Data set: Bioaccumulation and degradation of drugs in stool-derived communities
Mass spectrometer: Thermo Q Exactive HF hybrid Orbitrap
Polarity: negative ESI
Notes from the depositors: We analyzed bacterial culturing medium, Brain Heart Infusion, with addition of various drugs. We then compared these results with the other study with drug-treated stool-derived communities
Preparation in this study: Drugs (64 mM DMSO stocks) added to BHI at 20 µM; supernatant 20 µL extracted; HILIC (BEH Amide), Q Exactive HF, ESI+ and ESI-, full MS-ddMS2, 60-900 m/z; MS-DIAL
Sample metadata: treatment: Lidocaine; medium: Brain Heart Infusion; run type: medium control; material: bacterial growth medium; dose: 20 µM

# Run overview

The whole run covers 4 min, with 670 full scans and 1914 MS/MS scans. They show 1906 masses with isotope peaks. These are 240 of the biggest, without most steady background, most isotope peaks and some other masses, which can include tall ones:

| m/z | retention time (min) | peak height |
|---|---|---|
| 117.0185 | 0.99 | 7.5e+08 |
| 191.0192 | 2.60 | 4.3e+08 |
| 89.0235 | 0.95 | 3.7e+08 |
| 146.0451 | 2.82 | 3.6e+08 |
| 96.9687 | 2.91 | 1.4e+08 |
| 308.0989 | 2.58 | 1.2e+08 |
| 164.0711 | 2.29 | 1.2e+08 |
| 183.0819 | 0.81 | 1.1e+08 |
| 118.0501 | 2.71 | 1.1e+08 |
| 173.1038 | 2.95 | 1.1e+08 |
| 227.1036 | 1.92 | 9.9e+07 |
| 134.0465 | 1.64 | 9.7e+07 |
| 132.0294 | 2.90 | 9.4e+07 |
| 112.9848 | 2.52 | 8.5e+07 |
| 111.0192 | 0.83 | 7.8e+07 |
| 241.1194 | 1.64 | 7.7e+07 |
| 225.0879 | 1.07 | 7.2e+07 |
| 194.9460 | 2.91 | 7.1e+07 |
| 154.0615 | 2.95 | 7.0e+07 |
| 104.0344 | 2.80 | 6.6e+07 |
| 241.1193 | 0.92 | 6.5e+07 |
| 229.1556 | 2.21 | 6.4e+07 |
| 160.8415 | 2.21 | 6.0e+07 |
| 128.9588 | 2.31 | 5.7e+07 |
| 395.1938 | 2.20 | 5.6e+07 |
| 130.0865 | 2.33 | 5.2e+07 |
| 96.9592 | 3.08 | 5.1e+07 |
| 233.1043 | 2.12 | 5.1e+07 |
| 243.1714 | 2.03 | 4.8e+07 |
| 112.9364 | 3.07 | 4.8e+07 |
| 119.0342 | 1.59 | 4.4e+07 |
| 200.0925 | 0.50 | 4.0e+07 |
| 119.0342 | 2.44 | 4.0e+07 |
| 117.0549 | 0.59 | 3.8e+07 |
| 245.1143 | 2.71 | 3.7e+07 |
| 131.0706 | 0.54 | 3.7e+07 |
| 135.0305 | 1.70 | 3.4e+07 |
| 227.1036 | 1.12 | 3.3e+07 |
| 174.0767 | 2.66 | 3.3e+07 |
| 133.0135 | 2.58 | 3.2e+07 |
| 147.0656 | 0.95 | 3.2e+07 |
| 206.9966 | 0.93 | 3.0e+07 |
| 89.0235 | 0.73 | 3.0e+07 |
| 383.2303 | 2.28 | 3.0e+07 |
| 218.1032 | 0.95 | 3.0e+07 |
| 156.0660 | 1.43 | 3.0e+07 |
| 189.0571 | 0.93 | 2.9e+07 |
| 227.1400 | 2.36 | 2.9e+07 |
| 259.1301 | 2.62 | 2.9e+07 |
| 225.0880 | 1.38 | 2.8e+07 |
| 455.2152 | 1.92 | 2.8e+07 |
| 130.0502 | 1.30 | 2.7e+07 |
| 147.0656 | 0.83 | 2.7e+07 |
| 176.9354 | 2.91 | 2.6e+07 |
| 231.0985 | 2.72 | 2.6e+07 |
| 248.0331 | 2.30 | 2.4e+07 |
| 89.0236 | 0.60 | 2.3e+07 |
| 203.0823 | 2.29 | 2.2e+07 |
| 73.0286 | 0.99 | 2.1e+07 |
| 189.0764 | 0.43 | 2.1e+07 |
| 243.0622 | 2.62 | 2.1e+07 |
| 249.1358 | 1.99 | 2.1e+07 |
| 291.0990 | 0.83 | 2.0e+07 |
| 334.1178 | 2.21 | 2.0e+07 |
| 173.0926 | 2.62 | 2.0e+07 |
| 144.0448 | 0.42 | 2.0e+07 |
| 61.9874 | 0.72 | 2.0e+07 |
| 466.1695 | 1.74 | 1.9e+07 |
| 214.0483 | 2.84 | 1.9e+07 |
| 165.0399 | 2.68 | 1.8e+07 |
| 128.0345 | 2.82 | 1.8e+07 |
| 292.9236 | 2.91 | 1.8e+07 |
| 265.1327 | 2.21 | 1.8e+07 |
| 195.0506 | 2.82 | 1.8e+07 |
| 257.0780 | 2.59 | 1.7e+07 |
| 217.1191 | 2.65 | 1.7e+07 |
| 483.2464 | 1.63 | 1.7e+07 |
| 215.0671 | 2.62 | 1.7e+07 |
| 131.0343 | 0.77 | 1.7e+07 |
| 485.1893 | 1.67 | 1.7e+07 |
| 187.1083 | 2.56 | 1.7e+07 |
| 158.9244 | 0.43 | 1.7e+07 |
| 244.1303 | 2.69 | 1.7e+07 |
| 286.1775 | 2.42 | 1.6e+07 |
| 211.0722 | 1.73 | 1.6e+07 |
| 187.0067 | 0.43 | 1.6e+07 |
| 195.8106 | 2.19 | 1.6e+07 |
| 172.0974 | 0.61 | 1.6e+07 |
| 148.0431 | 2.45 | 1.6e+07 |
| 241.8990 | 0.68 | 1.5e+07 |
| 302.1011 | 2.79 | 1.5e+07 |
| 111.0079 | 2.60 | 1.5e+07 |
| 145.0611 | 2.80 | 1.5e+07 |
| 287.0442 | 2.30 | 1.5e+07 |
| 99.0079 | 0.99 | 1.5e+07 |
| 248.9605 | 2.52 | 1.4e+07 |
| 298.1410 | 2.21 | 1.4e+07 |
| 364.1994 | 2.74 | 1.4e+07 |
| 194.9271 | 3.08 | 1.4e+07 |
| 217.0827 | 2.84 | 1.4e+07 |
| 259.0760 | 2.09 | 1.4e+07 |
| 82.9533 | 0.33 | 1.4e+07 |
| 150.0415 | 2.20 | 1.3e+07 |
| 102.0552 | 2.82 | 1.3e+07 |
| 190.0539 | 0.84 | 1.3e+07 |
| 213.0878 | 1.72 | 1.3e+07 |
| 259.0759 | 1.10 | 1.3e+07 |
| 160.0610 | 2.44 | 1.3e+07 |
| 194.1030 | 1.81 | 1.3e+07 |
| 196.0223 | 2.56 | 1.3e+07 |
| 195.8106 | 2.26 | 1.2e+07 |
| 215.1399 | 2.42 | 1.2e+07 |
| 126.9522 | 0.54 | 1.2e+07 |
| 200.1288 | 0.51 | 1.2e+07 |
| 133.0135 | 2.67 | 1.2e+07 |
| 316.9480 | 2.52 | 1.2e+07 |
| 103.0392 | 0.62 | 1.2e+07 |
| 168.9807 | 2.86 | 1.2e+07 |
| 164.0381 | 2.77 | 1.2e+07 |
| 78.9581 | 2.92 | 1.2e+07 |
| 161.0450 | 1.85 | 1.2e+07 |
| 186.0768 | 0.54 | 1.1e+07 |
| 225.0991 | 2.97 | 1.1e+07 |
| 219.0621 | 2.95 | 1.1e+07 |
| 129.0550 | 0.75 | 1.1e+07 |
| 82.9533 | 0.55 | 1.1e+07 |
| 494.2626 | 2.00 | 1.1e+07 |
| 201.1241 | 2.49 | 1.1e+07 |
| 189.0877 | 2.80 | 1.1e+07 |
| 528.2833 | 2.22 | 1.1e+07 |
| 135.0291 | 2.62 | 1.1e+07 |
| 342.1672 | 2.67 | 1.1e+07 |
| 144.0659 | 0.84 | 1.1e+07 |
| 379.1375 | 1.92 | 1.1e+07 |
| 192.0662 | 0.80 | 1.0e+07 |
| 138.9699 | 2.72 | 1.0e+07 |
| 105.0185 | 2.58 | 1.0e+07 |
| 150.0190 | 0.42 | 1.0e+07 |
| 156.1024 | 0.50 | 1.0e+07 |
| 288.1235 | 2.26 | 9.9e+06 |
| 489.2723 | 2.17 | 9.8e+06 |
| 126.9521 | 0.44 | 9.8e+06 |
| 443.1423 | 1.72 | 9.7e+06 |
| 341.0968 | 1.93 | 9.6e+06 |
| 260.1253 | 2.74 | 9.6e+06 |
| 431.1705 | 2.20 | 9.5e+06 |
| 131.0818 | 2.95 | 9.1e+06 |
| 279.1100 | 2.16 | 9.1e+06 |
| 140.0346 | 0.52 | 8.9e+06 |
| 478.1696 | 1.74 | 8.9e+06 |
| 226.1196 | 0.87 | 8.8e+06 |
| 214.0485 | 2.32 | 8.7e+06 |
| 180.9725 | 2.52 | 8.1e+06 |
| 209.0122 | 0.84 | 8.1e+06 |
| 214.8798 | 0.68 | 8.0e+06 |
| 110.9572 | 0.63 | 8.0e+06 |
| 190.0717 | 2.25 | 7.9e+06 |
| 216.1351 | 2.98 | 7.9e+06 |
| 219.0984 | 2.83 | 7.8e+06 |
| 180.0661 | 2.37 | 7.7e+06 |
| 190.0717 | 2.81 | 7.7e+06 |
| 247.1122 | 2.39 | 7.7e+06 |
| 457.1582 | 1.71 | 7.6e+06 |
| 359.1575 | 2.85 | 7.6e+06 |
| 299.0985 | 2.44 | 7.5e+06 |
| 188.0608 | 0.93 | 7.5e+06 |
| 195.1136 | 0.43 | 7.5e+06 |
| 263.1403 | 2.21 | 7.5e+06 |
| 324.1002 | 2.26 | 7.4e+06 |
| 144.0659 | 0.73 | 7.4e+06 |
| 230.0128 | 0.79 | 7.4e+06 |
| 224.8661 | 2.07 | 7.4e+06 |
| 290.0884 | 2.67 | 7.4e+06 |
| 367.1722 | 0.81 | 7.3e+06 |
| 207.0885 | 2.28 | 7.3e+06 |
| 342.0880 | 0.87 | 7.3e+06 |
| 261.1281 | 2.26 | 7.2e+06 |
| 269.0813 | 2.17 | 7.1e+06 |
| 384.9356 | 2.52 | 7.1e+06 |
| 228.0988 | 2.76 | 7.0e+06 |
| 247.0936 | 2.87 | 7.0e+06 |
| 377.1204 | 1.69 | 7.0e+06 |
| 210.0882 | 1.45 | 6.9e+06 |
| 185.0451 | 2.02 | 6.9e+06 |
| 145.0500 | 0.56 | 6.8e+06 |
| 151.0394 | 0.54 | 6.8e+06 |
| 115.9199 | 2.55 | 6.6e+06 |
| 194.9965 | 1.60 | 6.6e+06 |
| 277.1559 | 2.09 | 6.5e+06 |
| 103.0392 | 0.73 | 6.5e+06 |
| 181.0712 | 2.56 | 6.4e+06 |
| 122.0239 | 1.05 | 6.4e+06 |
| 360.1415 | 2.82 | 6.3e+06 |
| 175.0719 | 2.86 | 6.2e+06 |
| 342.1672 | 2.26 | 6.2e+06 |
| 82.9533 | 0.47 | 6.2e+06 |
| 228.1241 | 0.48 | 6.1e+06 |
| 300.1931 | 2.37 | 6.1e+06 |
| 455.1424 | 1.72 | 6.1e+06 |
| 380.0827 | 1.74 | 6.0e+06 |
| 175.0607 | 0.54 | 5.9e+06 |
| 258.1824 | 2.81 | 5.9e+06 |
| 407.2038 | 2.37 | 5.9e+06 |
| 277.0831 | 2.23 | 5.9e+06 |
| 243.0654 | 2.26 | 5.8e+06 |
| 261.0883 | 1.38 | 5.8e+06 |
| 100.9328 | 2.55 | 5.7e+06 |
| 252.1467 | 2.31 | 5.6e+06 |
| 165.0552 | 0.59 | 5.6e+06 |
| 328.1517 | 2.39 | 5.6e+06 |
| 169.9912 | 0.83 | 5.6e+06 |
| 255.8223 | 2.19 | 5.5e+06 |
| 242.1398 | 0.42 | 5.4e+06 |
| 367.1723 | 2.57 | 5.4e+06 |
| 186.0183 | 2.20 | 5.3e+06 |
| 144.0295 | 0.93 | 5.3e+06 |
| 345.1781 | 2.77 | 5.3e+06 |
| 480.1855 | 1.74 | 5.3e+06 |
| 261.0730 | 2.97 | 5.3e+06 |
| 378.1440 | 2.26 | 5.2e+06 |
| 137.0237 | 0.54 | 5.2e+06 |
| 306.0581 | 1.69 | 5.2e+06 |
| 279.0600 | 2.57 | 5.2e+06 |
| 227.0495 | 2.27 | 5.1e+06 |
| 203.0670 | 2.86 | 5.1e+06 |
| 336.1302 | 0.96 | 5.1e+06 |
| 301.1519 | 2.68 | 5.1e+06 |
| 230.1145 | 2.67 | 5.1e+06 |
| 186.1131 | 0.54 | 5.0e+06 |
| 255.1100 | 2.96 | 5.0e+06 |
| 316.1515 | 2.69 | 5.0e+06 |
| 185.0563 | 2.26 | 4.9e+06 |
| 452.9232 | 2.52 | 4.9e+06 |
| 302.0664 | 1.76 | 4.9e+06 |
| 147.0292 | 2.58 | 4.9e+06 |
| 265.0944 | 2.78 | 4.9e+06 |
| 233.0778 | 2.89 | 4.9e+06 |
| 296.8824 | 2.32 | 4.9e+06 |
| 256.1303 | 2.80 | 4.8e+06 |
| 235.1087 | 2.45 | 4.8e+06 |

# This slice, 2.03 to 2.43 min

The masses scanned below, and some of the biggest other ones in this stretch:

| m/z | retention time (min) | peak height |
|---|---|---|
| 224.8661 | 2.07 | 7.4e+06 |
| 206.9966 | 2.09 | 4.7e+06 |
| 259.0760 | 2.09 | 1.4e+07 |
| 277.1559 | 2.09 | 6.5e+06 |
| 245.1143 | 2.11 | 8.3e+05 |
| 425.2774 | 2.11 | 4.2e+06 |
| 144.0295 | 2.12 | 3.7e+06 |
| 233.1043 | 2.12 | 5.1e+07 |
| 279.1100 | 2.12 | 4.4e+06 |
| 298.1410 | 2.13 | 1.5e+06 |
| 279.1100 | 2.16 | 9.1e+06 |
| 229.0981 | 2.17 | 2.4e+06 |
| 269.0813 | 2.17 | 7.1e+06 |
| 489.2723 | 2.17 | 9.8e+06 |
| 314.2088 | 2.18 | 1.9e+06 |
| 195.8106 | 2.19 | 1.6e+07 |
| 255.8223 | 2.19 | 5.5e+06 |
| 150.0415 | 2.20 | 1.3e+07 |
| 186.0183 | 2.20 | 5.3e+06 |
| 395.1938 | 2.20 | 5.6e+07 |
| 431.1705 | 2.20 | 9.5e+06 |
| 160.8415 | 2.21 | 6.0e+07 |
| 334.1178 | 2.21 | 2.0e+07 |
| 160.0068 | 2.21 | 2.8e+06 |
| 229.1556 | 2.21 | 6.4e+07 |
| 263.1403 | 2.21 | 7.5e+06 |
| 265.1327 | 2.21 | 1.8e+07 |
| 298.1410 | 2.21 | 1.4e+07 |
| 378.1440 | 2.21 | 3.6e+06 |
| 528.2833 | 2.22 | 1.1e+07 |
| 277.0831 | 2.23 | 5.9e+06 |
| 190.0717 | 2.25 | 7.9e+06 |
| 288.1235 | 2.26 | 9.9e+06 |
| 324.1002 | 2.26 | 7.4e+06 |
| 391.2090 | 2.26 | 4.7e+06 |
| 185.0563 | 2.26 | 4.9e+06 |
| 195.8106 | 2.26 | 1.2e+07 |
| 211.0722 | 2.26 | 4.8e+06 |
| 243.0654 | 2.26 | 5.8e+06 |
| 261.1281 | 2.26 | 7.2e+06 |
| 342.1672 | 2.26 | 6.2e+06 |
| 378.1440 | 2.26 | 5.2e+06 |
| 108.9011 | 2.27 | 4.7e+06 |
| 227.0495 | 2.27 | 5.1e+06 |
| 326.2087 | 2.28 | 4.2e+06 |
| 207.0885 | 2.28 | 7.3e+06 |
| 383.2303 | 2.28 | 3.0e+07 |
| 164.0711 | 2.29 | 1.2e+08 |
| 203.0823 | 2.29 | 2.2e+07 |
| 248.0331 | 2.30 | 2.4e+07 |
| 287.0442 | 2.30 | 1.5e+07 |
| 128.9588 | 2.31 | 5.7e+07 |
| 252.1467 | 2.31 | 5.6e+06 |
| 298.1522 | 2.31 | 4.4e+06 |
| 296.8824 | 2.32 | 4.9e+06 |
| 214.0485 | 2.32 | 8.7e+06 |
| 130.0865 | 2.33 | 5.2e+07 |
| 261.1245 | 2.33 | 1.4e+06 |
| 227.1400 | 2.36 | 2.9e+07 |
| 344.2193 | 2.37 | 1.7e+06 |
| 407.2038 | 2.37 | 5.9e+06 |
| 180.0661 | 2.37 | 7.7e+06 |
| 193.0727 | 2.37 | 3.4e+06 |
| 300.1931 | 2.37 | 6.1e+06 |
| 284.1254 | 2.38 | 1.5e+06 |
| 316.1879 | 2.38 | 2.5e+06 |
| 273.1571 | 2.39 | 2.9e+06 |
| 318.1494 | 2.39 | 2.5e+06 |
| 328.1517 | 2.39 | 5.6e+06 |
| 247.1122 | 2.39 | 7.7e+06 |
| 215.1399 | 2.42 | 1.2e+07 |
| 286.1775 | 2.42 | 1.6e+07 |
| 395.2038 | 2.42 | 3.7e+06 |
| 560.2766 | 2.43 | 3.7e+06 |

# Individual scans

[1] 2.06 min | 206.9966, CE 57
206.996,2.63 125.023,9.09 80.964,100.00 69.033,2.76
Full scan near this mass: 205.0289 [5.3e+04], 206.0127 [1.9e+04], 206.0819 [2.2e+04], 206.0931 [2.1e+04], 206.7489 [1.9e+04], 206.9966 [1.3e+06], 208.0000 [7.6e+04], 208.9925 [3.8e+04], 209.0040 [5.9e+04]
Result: Ion formula C6H7O6S-; adduct and structure open.
Fragment ions: 80.964 = HO3S-; 125.023 = C6H5O3- (loss of H2O3S); 206.996 = C6H7O6S- precursor

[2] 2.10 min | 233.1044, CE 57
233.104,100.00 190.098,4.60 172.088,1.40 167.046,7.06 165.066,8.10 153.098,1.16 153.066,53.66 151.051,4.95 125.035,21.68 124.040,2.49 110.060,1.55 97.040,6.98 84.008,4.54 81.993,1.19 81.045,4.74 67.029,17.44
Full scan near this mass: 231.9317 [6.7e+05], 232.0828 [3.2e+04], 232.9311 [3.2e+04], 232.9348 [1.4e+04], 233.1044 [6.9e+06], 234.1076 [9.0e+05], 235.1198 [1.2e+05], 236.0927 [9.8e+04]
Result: Level 3: C11H14N4O2 | [M-H]- | Cyclo(his-pro) or isomer | O=C1NC(Cc2cnc[nH]2)C(=O)N2CCCC12.
Fragment ions: 67.029 = C3H3N2-; 81.045 = C4H5N2-; 84.008 = C3H2NO2-; 97.040 = C4H5N2O-; 125.035 = C5H5N2O2-; 151.051 = C7H7N2O2- (loss of C4H6N2); 153.066 = C7H9N2O2- (loss of C4H4N2); 165.066 = C8H9N2O2- (loss of C3H4N2); 190.098 = C10H12N3O- (loss of HNCO); 233.104 = C11H13N4O2- precursor

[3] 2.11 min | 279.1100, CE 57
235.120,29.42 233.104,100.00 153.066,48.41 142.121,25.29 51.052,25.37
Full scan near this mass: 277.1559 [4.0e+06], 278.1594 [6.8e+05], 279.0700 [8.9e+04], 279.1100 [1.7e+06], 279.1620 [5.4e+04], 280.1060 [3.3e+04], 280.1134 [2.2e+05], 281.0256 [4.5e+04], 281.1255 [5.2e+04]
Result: Elutes with scan 2, and the two masses fit one molecule, C11H14N4O2, as [M-H]- there and [M+HCOO]- here. So this ion is probably C12H15N4O4-.
Fragment ions: 153.066 = C7H9N2O2-; 233.104 = C11H13N4O2- (loss of CH2O2); 235.120 = C11H15N4O2- (loss of CO2)

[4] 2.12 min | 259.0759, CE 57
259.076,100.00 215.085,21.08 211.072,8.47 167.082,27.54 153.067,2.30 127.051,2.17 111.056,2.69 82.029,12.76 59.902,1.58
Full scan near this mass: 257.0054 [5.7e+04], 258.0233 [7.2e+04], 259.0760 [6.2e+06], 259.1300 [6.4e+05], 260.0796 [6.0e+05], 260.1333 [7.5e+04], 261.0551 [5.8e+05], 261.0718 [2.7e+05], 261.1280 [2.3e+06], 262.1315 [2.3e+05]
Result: Ion formula C10H15N2O4S-; adduct and structure open.
Fragment ions: 82.029 = C4H4NO-; 111.056 = C5H7N2O-; 127.051 = C5H7N2O2-; 153.067 = C7H9N2O2-; 167.082 = C8H11N2O2- (loss of C2H4O2S); 211.072 = C9H11N2O4- (loss of CH4S); 215.085 = C9H15N2O2S- (loss of CO2); 259.076 = C10H15N2O4S- precursor

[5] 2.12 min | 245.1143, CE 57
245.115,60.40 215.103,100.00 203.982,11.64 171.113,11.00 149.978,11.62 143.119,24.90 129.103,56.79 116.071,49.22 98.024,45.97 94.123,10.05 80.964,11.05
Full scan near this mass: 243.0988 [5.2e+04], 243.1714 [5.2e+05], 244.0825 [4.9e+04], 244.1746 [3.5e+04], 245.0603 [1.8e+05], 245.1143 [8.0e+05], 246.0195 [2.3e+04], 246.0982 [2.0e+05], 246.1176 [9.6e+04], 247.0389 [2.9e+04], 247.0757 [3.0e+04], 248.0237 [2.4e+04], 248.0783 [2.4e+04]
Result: C10H17N2O5-; most likely C10H18N2O5 as [M-H]-. No structure assigned.
Fragment ions: 98.024 = C4H4NO2-; 116.071 = C5H10NO2-; 129.103 = C6H13N2O-; 143.119 = C7H15N2O-; 171.113 = C8H15N2O2- (loss of C2H2O3); 215.103 = C9H15N2O4- (loss of CH2O); 245.115 = C10H17N2O5- precursor
Structure candidates for C10H18N2O5 [M-H]-, most likely first: CC(=O)NC(CO)C(=O)NC(C(=O)O)C(C)C (in silico), p=0.17; not listed, p=0.83

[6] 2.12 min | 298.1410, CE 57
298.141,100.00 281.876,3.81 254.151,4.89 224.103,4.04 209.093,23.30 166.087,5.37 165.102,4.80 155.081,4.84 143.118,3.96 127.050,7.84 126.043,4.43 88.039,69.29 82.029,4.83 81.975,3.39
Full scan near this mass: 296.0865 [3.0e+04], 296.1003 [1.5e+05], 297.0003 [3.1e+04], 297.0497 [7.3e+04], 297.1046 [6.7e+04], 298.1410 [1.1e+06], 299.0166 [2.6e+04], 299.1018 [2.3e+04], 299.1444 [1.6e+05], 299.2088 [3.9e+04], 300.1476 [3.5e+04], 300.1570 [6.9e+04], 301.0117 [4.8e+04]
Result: Ion formula C13H20N3O5-; adduct and structure open.
Fragment ions: 82.029 = C4H4NO-; 88.039 = C3H6NO2-; 127.050 = C5H7N2O2-; 143.118 = C7H15N2O-; 155.081 = C7H11N2O2-; 165.102 = C9H13N2O-; 166.087 = C9H12NO2-; 209.093 = C10H13N2O3- (loss of C3H7NO2); 224.103 = C10H14N3O3- (loss of C3H6O2); 254.151 = C12H20N3O3- (loss of CO2); 298.141 = C13H20N3O5- precursor

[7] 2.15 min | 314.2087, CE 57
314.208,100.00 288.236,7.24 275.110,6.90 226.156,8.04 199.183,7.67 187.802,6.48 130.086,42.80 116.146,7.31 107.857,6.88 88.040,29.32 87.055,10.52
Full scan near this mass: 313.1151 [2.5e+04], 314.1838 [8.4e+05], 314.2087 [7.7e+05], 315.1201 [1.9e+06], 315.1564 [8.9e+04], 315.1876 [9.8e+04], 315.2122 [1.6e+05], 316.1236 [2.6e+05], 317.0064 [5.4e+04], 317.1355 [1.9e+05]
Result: C15H28N3O4-; most likely C15H29N3O4 as [M-H]-. No structure assigned.
Fragment ions: 87.055 = C3H7N2O-; 88.040 = C3H6NO2-; 130.086 = C6H12NO2-; 314.208 = C15H28N3O4- precursor
Structure candidates for C15H29N3O4 [M-H]-, most likely first: Ala-Leu-Leu, CC(C)CC(NC(=O)C(CC(C)C)NC(=O)C(C)N)C(=O)O, p=0.20; Ala-Ile-Ile, CCC(C)C(NC(=O)C(NC(=O)C(C)N)C(C)CC)C(=O)O, p=0.07; Ala-Leu-Ile, CCC(C)C(NC(=O)C(CC(C)C)NC(=O)C(C)N)C(=O)O, p=0.07; Ala-Ile-Leu, CCC(C)C(NC(=O)C(C)N)C(=O)NC(CC(C)C)C(=O)O, p=0.06; not listed, p=0.60

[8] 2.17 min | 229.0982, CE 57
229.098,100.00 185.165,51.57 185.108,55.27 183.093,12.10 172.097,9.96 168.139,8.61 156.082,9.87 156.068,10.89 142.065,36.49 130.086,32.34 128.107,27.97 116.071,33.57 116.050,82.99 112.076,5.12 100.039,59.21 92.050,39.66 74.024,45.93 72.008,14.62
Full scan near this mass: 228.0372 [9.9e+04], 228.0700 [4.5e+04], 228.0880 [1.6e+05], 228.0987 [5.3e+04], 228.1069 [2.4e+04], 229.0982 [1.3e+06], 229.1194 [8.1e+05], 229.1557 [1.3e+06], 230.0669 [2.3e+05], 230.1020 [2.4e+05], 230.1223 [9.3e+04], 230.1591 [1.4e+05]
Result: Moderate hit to Tetrahydroharman-3-carboxylic acid, CC1NC(C(=O)O)Cc2c1[nH]c1ccccc21; C13H14N2O2 as [M-H]-. The formula is firmer than the structure.
Fragment ions: 72.008 = C2H2NO2-; 74.024 = C2H4NO2-; 92.050 = C6H6N-; 100.039 = C4H6NO2-; 116.050 = C8H6N-; 142.065 = C10H8N- (loss of C3H5NO2); 156.082 = C11H10N- (loss of C2H3NO2); 183.093 = C12H11N2- (loss of CH2O2); 185.108 = C12H13N2- (loss of CO2); 229.098 = C13H13N2O2- precursor

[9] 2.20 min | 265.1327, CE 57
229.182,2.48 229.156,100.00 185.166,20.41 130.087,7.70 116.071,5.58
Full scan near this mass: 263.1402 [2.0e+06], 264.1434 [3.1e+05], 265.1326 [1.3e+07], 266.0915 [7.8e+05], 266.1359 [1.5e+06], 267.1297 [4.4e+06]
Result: C11H22ClN2O3-; most likely C11H22N2O3 as [M+Cl]-. No structure assigned.
Fragment ions: 116.071 = C5H10NO2-; 130.087 = C6H12NO2-; 185.166 = C10H21N2O- (loss of CHClO2); 229.156 = C11H21N2O3- (loss of HCl)
Structure candidates for C11H22N2O3 [M+Cl]-, most likely first: Valylleucine, CC(C)CC(NC(=O)C(N)C(C)C)C(=O)O, p=0.27; ValylIsoleucine, CCC(C)C(NC(=O)C(N)C(C)C)C(=O)O, p=0.14; Leucylvaline, CC(C)CC(N)C(=O)NC(C(=O)O)C(C)C, p=0.04; not listed, p=0.55

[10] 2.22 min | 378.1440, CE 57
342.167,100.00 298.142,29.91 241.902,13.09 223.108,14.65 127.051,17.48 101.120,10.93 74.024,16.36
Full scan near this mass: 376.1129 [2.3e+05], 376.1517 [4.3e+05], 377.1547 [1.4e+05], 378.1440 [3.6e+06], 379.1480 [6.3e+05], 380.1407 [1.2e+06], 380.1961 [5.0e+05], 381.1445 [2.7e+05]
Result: C15H25ClN3O6-; most likely C15H25N3O6 as [M+Cl]-. No structure assigned. This ion alone may not settle the call.
Fragment ions: 74.024 = C2H4NO2-; 127.051 = C5H7N2O2-; 342.167 = C15H24N3O6- (loss of HCl)

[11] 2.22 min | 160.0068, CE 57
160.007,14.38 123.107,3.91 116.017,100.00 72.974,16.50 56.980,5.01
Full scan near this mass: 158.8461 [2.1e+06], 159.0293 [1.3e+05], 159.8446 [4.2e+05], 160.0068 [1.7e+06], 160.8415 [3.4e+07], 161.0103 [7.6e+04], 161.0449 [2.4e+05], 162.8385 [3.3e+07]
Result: C5H6NO3S-; most likely C5H7NO3S as [M-H]-. No structure assigned.
Fragment ions: 56.980 = C2HS-; 72.974 = C2HOS- (loss of C3H5NO2); 116.017 = C4H6NOS- (loss of CO2); 160.007 = C5H6NO3S- precursor
Structure candidates for C5H7NO3S [M-H]-, most likely first: 5-oxothiomorpholine-3-carboxylic acid, O=C1CSCC(C(=O)O)N1, p=0.14; 3-sulfanylidenemorpholine-2-carboxylic acid, O=C(O)C1OCCNC1=S, p=0.03; not listed, p=0.83

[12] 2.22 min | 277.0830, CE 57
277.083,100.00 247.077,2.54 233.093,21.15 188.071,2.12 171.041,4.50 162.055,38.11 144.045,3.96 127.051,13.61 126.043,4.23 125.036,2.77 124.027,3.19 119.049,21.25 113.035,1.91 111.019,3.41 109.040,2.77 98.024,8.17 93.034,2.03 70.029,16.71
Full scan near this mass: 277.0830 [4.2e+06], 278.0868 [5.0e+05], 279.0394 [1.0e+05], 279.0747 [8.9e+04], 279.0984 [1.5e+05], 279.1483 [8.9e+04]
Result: C13H13N2O5-; most likely C13H14N2O5 as [M-H]-. No structure assigned. Likely class: Carboxylic acids and derivatives.
Fragment ions: 70.029 = C3H4NO-; 93.034 = C6H5O-; 98.024 = C4H4NO2-; 109.040 = C5H5N2O-; 111.019 = C4H3N2O2-; 113.035 = C4H5N2O2-; 119.049 = C8H7O-; 125.036 = C5H5N2O2-; 127.051 = C5H7N2O2-; 144.045 = C9H6NO-; 162.055 = C9H8NO2-; 171.041 = C6H7N2O4-; 188.071 = C11H10NO2- (loss of C2H3NO3); 233.093 = C12H13N2O3- (loss of CO2); 277.083 = C13H13N2O5- precursor
Structure candidates for C13H14N2O5 [M-H]-, most likely first: O=C(O)CC1NC(=O)C(Cc2ccc(O)cc2)NC1=O (in silico), p=0.18; not listed, p=0.82

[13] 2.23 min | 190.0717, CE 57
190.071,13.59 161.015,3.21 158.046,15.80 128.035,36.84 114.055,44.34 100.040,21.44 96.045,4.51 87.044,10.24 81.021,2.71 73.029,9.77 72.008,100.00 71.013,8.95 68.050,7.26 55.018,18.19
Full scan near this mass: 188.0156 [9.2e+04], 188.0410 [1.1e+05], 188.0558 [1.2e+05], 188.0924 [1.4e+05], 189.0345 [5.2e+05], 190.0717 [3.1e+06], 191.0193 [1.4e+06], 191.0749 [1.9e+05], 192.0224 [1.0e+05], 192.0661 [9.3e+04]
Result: C7H12NO5-; most likely C7H13NO5 as [M-H]-. No structure assigned.
Fragment ions: 55.018 = C3H3O-; 68.050 = C4H6N-; 71.013 = C3H3O2-; 72.008 = C2H2NO2-; 73.029 = C3H5O2-; 87.044 = C4H7O2-; 96.045 = C5H6NO- (loss of C2H6O4); 100.040 = C4H6NO2- (loss of C3H6O3); 114.055 = C5H8NO2- (loss of C2H4O3); 128.035 = C5H6NO3- (loss of C2H6O2); 158.046 = C6H8NO4- (loss of CH4O); 190.071 = C7H12NO5- precursor
Structure candidates for C7H13NO5 [M-H]-, most likely first: COC(=O)C(C)NC(CO)C(=O)O (in silico), p=0.07; COC(=O)C(CO)NC(C)C(=O)O (in silico), p=0.03; not listed, p=0.90

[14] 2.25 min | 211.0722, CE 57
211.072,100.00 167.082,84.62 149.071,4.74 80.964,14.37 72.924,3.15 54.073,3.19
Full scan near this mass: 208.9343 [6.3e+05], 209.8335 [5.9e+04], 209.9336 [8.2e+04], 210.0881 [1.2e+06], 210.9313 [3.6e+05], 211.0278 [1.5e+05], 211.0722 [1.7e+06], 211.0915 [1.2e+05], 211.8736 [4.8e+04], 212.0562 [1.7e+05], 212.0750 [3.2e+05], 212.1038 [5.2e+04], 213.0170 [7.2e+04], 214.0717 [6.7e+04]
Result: C9H11N2O4-; most likely C9H12N2O4 as [M-H]-. No structure assigned.
Fragment ions: 149.071 = C8H9N2O- (loss of CH2O3); 167.082 = C8H11N2O2- (loss of CO2); 211.072 = C9H11N2O4- precursor

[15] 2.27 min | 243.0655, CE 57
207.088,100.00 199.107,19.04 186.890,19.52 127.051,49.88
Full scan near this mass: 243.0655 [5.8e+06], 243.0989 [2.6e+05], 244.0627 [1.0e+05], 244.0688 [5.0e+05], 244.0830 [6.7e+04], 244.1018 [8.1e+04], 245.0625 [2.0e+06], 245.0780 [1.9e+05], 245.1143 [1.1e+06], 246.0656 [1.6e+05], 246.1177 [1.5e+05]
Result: C9H12ClN4O2-; most likely C9H12N4O2 as [M+Cl]-. No structure assigned. This ion alone may not settle the call.
Fragment ions: 127.051 = C5H7N2O2-; 207.088 = C9H11N4O2- (loss of HCl)

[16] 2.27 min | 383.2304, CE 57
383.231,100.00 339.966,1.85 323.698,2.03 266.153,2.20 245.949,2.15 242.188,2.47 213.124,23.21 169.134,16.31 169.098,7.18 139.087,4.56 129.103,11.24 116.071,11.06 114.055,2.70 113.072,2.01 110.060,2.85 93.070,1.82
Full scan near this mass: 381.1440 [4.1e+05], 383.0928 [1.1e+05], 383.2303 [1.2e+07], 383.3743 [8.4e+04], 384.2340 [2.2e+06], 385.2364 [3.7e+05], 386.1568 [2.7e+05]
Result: Ion formula C18H31N4O5-; adduct and structure open.
Fragment ions: 93.070 = C7H9-; 110.060 = C6H8NO-; 113.072 = C5H9N2O-; 114.055 = C5H8NO2-; 116.071 = C5H10NO2-; 129.103 = C6H13N2O-; 139.087 = C7H11N2O-; 169.098 = C8H13N2O2-; 169.134 = C9H17N2O-; 213.124 = C10H17N2O3-; 242.188 = C17H24N-; 383.231 = C18H31N4O5- precursor

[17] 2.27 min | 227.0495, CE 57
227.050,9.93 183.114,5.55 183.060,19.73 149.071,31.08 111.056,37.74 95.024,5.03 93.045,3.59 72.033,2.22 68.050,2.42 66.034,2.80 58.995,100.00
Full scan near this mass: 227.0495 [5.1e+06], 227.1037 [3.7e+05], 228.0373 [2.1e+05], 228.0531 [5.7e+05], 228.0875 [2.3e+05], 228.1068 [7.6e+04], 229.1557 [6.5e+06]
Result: C9H11N2O3S-; most likely C9H12N2O3S as [M-H]-. No structure assigned.
Fragment ions: 58.995 = C2H3S-; 95.024 = C4H3N2O-; 111.056 = C5H7N2O-; 149.071 = C8H9N2O- (loss of CH2O2S); 183.060 = C8H11N2OS- (loss of CO2); 227.050 = C9H11N2O3S- precursor

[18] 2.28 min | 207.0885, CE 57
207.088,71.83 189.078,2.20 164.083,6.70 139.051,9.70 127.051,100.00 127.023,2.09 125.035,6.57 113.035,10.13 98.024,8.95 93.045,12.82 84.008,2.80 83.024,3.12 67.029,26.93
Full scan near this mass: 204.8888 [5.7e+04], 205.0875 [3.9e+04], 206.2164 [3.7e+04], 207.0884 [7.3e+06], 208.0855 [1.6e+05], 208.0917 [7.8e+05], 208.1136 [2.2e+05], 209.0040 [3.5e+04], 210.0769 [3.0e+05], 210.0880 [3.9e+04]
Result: Elutes with scan 15, and the two masses fit one molecule, C9H12N4O2, as [M+Cl]- there and [M-H]- here. So this ion is probably C9H11N4O2-.
Fragment ions: 67.029 = C3H3N2-; 93.045 = C5H5N2-; 98.024 = C4H4NO2-; 113.035 = C4H5N2O2- (loss of C5H6N2); 125.035 = C5H5N2O2- (loss of C4H6N2); 127.051 = C5H7N2O2- (loss of C4H4N2); 139.051 = C6H7N2O2- (loss of C3H4N2); 164.083 = C8H10N3O- (loss of HNCO); 207.088 = C9H11N4O2- precursor
Structure candidates for C9H12N4O2 [M-H]-, most likely first: 3-(1H-imidazol-5-ylmethyl)-6-methylpiperazine-2,5-dione, CC1NC(=O)C(Cc2cnc[nH]2)NC1=O (in silico), p=0.15; not listed, p=0.85

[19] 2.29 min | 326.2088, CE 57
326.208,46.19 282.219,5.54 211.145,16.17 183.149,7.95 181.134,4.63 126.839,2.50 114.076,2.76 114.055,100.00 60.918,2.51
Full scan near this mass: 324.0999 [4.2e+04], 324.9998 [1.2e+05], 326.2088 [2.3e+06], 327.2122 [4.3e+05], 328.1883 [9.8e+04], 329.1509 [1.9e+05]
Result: C16H28N3O4-; most likely C16H29N3O4 as [M-H]-. No structure assigned.
Fragment ions: 114.055 = C5H8NO2-; 181.134 = C10H17N2O-; 183.149 = C10H19N2O-; 211.145 = C11H19N2O2-; 282.219 = C15H28N3O2- (loss of CO2); 326.208 = C16H28N3O4- precursor

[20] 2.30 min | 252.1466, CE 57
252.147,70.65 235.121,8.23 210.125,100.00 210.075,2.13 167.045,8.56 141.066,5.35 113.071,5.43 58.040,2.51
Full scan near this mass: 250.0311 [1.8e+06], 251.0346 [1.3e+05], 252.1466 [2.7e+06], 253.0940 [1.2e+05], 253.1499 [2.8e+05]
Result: [M-H]- of C11H19N5O2; a weak lead is Verpacamide A, NC(N)=NCCCC1NC(=O)C2CCCN2C1=O or something close to it.
Fragment ions: 113.071 = C5H9N2O-; 141.066 = C6H9N2O2-; 210.125 = C10H16N3O2- (loss of CH2N2); 252.147 = C11H18N5O2- precursor

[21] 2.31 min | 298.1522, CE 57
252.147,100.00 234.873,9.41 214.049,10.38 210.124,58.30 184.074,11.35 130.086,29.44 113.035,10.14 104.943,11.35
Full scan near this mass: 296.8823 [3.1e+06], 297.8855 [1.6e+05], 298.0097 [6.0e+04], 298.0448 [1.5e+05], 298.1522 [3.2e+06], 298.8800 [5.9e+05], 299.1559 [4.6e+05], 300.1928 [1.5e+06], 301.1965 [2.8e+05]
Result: Comes out with scan 20, and together they fit one molecule, C11H19N5O2, as [M-H]- there and [M+HCOO]- here. The ion is then C12H20N5O4-.
Fragment ions: 113.035 = C4H5N2O2-; 130.086 = C6H12NO2-; 210.124 = C10H16N3O2- (loss of C2H4N2O2); 252.147 = C11H18N5O2- (loss of CH2O2)

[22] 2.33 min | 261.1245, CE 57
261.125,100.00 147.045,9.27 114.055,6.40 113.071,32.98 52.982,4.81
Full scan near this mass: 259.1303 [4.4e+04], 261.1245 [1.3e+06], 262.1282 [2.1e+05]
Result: Ion formula C14H17N2O3-; adduct and structure open. Likely class: Carboxylic acids and derivatives.
Fragment ions: 113.071 = C5H9N2O-; 114.055 = C5H8NO2-; 147.045 = C9H7O2-; 261.125 = C14H17N2O3- precursor

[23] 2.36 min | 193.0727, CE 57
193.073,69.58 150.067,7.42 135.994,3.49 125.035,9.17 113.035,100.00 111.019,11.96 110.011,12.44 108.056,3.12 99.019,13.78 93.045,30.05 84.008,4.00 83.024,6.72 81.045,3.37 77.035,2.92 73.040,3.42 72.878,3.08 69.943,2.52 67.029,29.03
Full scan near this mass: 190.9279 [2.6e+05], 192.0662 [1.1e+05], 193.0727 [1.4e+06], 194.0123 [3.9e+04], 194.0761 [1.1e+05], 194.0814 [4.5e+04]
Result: Ion formula C8H9N4O2-; adduct and structure open.
Fragment ions: 67.029 = C3H3N2-; 83.024 = C3H3N2O-; 84.008 = C3H2NO2-; 93.045 = C5H5N2-; 99.019 = C3H3N2O2- (loss of C5H6N2); 111.019 = C4H3N2O2- (loss of C4H6N2); 113.035 = C4H5N2O2- (loss of C4H4N2); 125.035 = C5H5N2O2- (loss of C3H4N2); 150.067 = C7H8N3O- (loss of HNCO); 193.073 = C8H9N4O2- precursor

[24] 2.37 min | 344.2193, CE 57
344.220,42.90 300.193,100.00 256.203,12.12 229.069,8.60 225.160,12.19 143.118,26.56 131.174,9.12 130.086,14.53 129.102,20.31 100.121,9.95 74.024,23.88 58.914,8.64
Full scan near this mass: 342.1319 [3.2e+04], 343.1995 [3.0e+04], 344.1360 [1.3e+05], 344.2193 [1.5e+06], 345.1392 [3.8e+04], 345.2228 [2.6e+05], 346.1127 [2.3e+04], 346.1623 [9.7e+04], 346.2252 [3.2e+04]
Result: C16H30N3O5-; most likely C16H31N3O5 as [M-H]-. No structure assigned.
Fragment ions: 74.024 = C2H4NO2-; 129.102 = C6H13N2O-; 130.086 = C6H12NO2-; 143.118 = C7H15N2O-; 225.160 = C12H21N2O2-; 300.193 = C14H26N3O4- (loss of C2H4O); 344.220 = C16H30N3O5- precursor
Structure candidates for C16H31N3O5 [M-H]-, most likely first: Ile-Ile-Thr, CCC(C)C(N)C(=O)NC(C(=O)NC(C(=O)O)C(C)O)C(C)CC, p=0.08; Ile-Leu-Thr, CCC(C)C(N)C(=O)NC(CC(C)C)C(=O)NC(C(=O)O)C(C)O, p=0.05; Leu-Leu-Thr, CC(C)CC(N)C(=O)NC(CC(C)C)C(=O)NC(C(=O)O)C(C)O, p=0.05; Leu-Ile-Thr, CCC(C)C(NC(=O)C(N)CC(C)C)C(=O)NC(C(=O)O)C(C)O, p=0.05; not listed, p=0.77

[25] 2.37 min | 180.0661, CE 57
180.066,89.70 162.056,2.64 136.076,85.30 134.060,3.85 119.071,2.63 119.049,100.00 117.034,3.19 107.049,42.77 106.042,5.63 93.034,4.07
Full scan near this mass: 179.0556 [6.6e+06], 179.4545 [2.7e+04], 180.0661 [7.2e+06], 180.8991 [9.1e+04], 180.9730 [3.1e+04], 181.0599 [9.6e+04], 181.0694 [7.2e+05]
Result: C9H10NO3-; most likely C9H11NO3 as [M-H]-. No structure assigned.
Fragment ions: 93.034 = C6H5O- (loss of C3H5NO2); 107.049 = C7H7O- (loss of C2H3NO2); 119.049 = C8H7O- (loss of CH3NO2); 136.076 = C8H10NO- (loss of CO2); 180.066 = C9H10NO3- precursor

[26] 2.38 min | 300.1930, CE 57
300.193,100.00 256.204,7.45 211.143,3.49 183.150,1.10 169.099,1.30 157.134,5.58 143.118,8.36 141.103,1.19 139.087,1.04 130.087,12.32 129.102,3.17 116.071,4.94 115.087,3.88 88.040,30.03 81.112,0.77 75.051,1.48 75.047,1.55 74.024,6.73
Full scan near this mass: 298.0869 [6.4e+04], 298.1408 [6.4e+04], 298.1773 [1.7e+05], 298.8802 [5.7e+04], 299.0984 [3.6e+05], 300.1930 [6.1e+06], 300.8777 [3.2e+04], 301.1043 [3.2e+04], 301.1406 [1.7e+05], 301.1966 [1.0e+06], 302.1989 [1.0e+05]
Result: C14H26N3O4-; most likely C14H27N3O4 as [M-H]-. No structure assigned.
Fragment ions: 74.024 = C2H4NO2-; 88.040 = C3H6NO2-; 115.087 = C5H11N2O-; 116.071 = C5H10NO2-; 129.102 = C6H13N2O-; 130.087 = C6H12NO2-; 143.118 = C7H15N2O-; 157.134 = C8H17N2O-; 169.099 = C8H13N2O2-; 211.143 = C11H19N2O2- (loss of C3H7NO2); 300.193 = C14H26N3O4- precursor
Structure candidates for C14H27N3O4 [M-H]-, most likely first: Leu-Val-Ala, CC(C)CC(N)C(=O)NC(C(=O)NC(C)C(=O)O)C(C)C, p=0.09; Ile-Val-Ala, CCC(C)C(N)C(=O)NC(C(=O)NC(C)C(=O)O)C(C)C, p=0.03; not listed, p=0.88

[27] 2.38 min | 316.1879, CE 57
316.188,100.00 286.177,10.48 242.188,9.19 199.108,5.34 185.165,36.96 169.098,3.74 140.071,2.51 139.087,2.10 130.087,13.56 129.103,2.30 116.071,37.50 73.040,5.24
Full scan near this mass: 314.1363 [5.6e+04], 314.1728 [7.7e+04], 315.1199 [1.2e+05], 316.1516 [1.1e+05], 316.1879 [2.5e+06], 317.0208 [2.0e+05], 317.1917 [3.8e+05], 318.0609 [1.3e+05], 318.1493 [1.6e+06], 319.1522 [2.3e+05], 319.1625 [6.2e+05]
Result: C14H26N3O5-; most likely C14H27N3O5 as [M-H]-. No structure assigned.
Fragment ions: 73.040 = C2H5N2O-; 116.071 = C5H10NO2-; 129.103 = C6H13N2O-; 130.087 = C6H12NO2-; 139.087 = C7H11N2O-; 140.071 = C7H10NO2-; 169.098 = C8H13N2O2-; 185.165 = C10H21N2O-; 199.108 = C9H15N2O3-; 286.177 = C13H24N3O4- (loss of CH2O); 316.188 = C14H26N3O5- precursor
Structure candidates for C14H27N3O5 [M-H]-, most likely first: Ser-Ile-Val, CCC(C)C(NC(=O)C(N)CO)C(=O)NC(C(=O)O)C(C)C, p=0.17; Ser-Leu-Val, CC(C)CC(NC(=O)C(N)CO)C(=O)NC(C(=O)O)C(C)C, p=0.16; not listed, p=0.67

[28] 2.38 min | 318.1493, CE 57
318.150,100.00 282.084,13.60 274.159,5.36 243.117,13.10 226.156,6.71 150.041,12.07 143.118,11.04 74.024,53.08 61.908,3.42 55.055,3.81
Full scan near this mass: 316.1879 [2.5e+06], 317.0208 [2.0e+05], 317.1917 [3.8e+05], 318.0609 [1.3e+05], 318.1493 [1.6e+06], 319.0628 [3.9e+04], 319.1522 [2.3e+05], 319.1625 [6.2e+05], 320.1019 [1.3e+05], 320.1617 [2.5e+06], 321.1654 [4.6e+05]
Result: C13H24N3O4S-; most likely C13H25N3O4S as [M-H]-. No structure assigned.
Fragment ions: 55.055 = C4H7-; 74.024 = C2H4NO2-; 143.118 = C7H15N2O-; 243.117 = C11H19N2O2S- (loss of C2H5NO2); 274.159 = C12H24N3O2S- (loss of CO2); 318.150 = C13H24N3O4S- precursor
Structure candidates for C13H25N3O4S [M-H]-, most likely first: Met-Ile-Gly, CCC(C)C(NC(=O)C(N)CCSC)C(=O)NCC(=O)O, p=0.17; Met-Leu-Gly, CSCCC(N)C(=O)NC(CC(C)C)C(=O)NCC(=O)O, p=0.16; not listed, p=0.67

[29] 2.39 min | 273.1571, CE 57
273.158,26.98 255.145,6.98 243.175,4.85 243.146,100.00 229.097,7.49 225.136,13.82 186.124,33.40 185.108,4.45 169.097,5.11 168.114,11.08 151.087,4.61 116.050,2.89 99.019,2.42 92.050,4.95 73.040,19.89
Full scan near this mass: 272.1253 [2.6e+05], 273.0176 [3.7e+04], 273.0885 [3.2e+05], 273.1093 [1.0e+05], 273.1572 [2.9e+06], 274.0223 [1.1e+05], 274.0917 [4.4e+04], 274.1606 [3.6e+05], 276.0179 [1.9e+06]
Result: C11H21N4O4-; most likely C11H22N4O4 as [M-H]-. No structure assigned.
Fragment ions: 73.040 = C2H5N2O-; 92.050 = C6H6N-; 151.087 = C8H11N2O-; 168.114 = C8H14N3O-; 169.097 = C8H13N2O2-; 186.124 = C8H16N3O2- (loss of C3H5NO2); 225.136 = C10H17N4O2- (loss of CH4O2); 243.146 = C10H19N4O3- (loss of CH2O); 255.145 = C11H19N4O3- (loss of H2O); 273.158 = C11H21N4O4- precursor
Structure candidates for C11H22N4O4 [M-H]-, most likely first: CC(C)CC(NC(=O)C(N)CO)C(=O)NCC(N)=O, p=0.23; CCC(C)C(NC(=O)C(N)CO)C(=O)NCC(N)=O (in silico), p=0.03; not listed, p=0.74

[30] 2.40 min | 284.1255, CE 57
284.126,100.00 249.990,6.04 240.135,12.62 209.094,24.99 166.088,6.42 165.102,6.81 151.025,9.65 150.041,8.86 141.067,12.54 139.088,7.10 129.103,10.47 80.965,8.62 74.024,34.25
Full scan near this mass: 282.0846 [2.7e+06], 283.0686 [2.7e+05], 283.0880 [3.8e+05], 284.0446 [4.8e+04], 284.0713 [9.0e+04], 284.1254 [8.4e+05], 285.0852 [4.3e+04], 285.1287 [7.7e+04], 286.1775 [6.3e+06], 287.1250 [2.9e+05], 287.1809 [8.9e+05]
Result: C12H18N3O5-; most likely C12H19N3O5 as [M-H]-. No structure assigned.
Fragment ions: 74.024 = C2H4NO2-; 129.103 = C6H13N2O-; 139.088 = C7H11N2O-; 141.067 = C6H9N2O2-; 165.102 = C9H13N2O-; 166.088 = C9H12NO2-; 209.094 = C10H13N2O3- (loss of C2H5NO2); 240.135 = C11H18N3O3- (loss of CO2); 284.126 = C12H18N3O5- precursor
Structure candidates for C12H19N3O5 [M-H]-, most likely first: CC(C)C(NC(=O)C1CCC(=O)N1)C(=O)NCC(=O)O (in silico), p=0.20; not listed, p=0.80

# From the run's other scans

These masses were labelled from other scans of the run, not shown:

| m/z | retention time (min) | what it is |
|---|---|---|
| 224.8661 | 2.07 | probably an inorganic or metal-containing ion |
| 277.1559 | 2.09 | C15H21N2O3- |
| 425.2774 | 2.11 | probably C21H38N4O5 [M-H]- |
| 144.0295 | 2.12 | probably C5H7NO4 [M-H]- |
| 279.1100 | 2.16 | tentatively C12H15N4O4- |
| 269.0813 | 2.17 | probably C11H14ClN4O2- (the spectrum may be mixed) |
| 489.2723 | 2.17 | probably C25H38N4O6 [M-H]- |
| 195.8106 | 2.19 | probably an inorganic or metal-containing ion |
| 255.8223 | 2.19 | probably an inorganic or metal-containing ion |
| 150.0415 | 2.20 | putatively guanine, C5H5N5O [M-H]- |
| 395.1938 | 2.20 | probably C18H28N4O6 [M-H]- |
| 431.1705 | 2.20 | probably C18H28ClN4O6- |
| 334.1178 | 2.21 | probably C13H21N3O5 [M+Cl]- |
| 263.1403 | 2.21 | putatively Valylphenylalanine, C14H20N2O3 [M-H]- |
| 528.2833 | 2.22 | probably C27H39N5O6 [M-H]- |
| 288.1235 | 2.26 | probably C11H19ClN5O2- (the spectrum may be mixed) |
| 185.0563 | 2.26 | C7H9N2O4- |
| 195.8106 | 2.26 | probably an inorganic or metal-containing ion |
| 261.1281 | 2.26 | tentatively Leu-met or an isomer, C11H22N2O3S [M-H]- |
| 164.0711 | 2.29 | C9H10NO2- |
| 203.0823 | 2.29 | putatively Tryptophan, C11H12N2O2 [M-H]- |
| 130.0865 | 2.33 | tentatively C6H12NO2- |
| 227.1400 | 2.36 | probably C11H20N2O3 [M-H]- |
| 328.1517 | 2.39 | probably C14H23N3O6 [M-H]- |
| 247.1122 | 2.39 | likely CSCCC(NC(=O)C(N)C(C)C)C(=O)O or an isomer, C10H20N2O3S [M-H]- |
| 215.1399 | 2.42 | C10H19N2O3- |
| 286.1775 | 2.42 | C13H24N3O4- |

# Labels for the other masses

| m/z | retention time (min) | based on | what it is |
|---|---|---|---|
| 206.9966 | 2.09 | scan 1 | C6H7O6S- |
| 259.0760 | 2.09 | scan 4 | C10H15N2O4S- |
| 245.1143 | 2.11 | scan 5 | probably C10H18N2O5 [M-H]- |
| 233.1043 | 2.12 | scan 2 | tentatively Cyclo(his-pro) or an isomer, C11H14N4O2 [M-H]- |
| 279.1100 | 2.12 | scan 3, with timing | probably [M+HCOO]- of the molecule that gives 233.1043 (tentatively Cyclo(his-pro) or an isomer) |
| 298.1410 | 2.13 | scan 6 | C13H20N3O5- |
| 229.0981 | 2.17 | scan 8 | tentatively Tetrahydroharman-3-carboxylic acid or an isomer, C13H14N2O2 [M-H]- |
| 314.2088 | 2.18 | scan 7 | probably C15H29N3O4 [M-H]- |
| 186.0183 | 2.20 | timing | probably [M+Cl]- of the molecule that gives 150.0415 (putatively guanine) |
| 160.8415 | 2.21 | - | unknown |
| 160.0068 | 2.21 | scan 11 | probably C5H7NO3S [M-H]- |
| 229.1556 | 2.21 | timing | probably [M-H]- of the molecule that gives 265.1327 (C11H22N2O3) |
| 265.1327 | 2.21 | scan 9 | probably C11H22N2O3 [M+Cl]- |
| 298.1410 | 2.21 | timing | probably [M-H]- of the molecule that gives 334.1178 (C13H21N3O5) |
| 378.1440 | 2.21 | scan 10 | probably C15H25N3O6 [M+Cl]- |
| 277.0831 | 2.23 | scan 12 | probably C13H14N2O5 [M-H]- |
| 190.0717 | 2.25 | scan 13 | probably C7H13NO5 [M-H]- |
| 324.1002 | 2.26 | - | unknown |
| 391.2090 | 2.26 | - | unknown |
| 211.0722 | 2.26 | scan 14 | probably C9H12N2O4 [M-H]- |
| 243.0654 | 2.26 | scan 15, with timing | probably [M+Cl]- of the molecule that gives 207.0885 (C9H12N4O2) |
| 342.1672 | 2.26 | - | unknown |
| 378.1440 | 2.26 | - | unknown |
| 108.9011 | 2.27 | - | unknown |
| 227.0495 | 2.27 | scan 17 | probably C9H12N2O3S [M-H]- |
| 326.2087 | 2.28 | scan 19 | probably C16H29N3O4 [M-H]- |
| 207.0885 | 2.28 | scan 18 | probably C9H12N4O2 [M-H]- |
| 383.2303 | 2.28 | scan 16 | C18H31N4O5- |
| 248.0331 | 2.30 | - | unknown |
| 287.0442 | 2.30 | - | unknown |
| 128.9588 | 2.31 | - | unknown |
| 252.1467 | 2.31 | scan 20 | tentatively Verpacamide A or an isomer, C11H19N5O2 [M-H]- |
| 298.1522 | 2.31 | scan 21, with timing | probably [M+HCOO]- of the molecule that gives 252.1467 (tentatively Verpacamide A or an isomer) |
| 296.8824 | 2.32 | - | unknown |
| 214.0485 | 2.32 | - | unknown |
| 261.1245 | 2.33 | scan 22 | C14H17N2O3- |
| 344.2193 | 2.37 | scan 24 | probably C16H31N3O5 [M-H]- |
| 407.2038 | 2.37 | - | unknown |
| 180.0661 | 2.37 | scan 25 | probably C9H11NO3 [M-H]- |
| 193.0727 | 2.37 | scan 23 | C8H9N4O2- |
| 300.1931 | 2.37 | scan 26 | probably C14H27N3O4 [M-H]- |
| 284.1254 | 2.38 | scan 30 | probably C12H19N3O5 [M-H]- |
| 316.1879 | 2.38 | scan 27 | probably C14H27N3O5 [M-H]- |
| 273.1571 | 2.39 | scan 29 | probably C11H22N4O4 [M-H]- |
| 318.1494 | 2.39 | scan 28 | probably C13H25N3O4S [M-H]- |
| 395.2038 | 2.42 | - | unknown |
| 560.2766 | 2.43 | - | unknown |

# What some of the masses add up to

- At 2.12 min, 2 masses probably come from one molecule, tentatively Cyclo(his-pro) or an isomer (C11H14N4O2): 233.1043 [M-H]- and 279.1100 [M+HCOO]-.
- At 2.20 min, 2 masses probably come from one molecule, putatively guanine (C5H5N5O): 150.0415 [M-H]- and 186.0183 [M+Cl]-.
- At 2.21 min, 2 masses probably come from one molecule, C13H21N3O5: 334.1178 [M+Cl]- and 298.1410 [M-H]-.
- At 2.21 min, 2 masses probably come from one molecule, C11H22N2O3: 265.1327 [M+Cl]- and 229.1556 [M-H]-.
- At 2.28 min, 2 masses probably come from one molecule, C9H12N4O2: 207.0885 [M-H]- and 243.0654 [M+Cl]-.
- At 2.31 min, 2 masses probably come from one molecule, tentatively Verpacamide A or an isomer (C11H19N5O2): 252.1467 [M-H]- and 298.1522 [M+HCOO]-.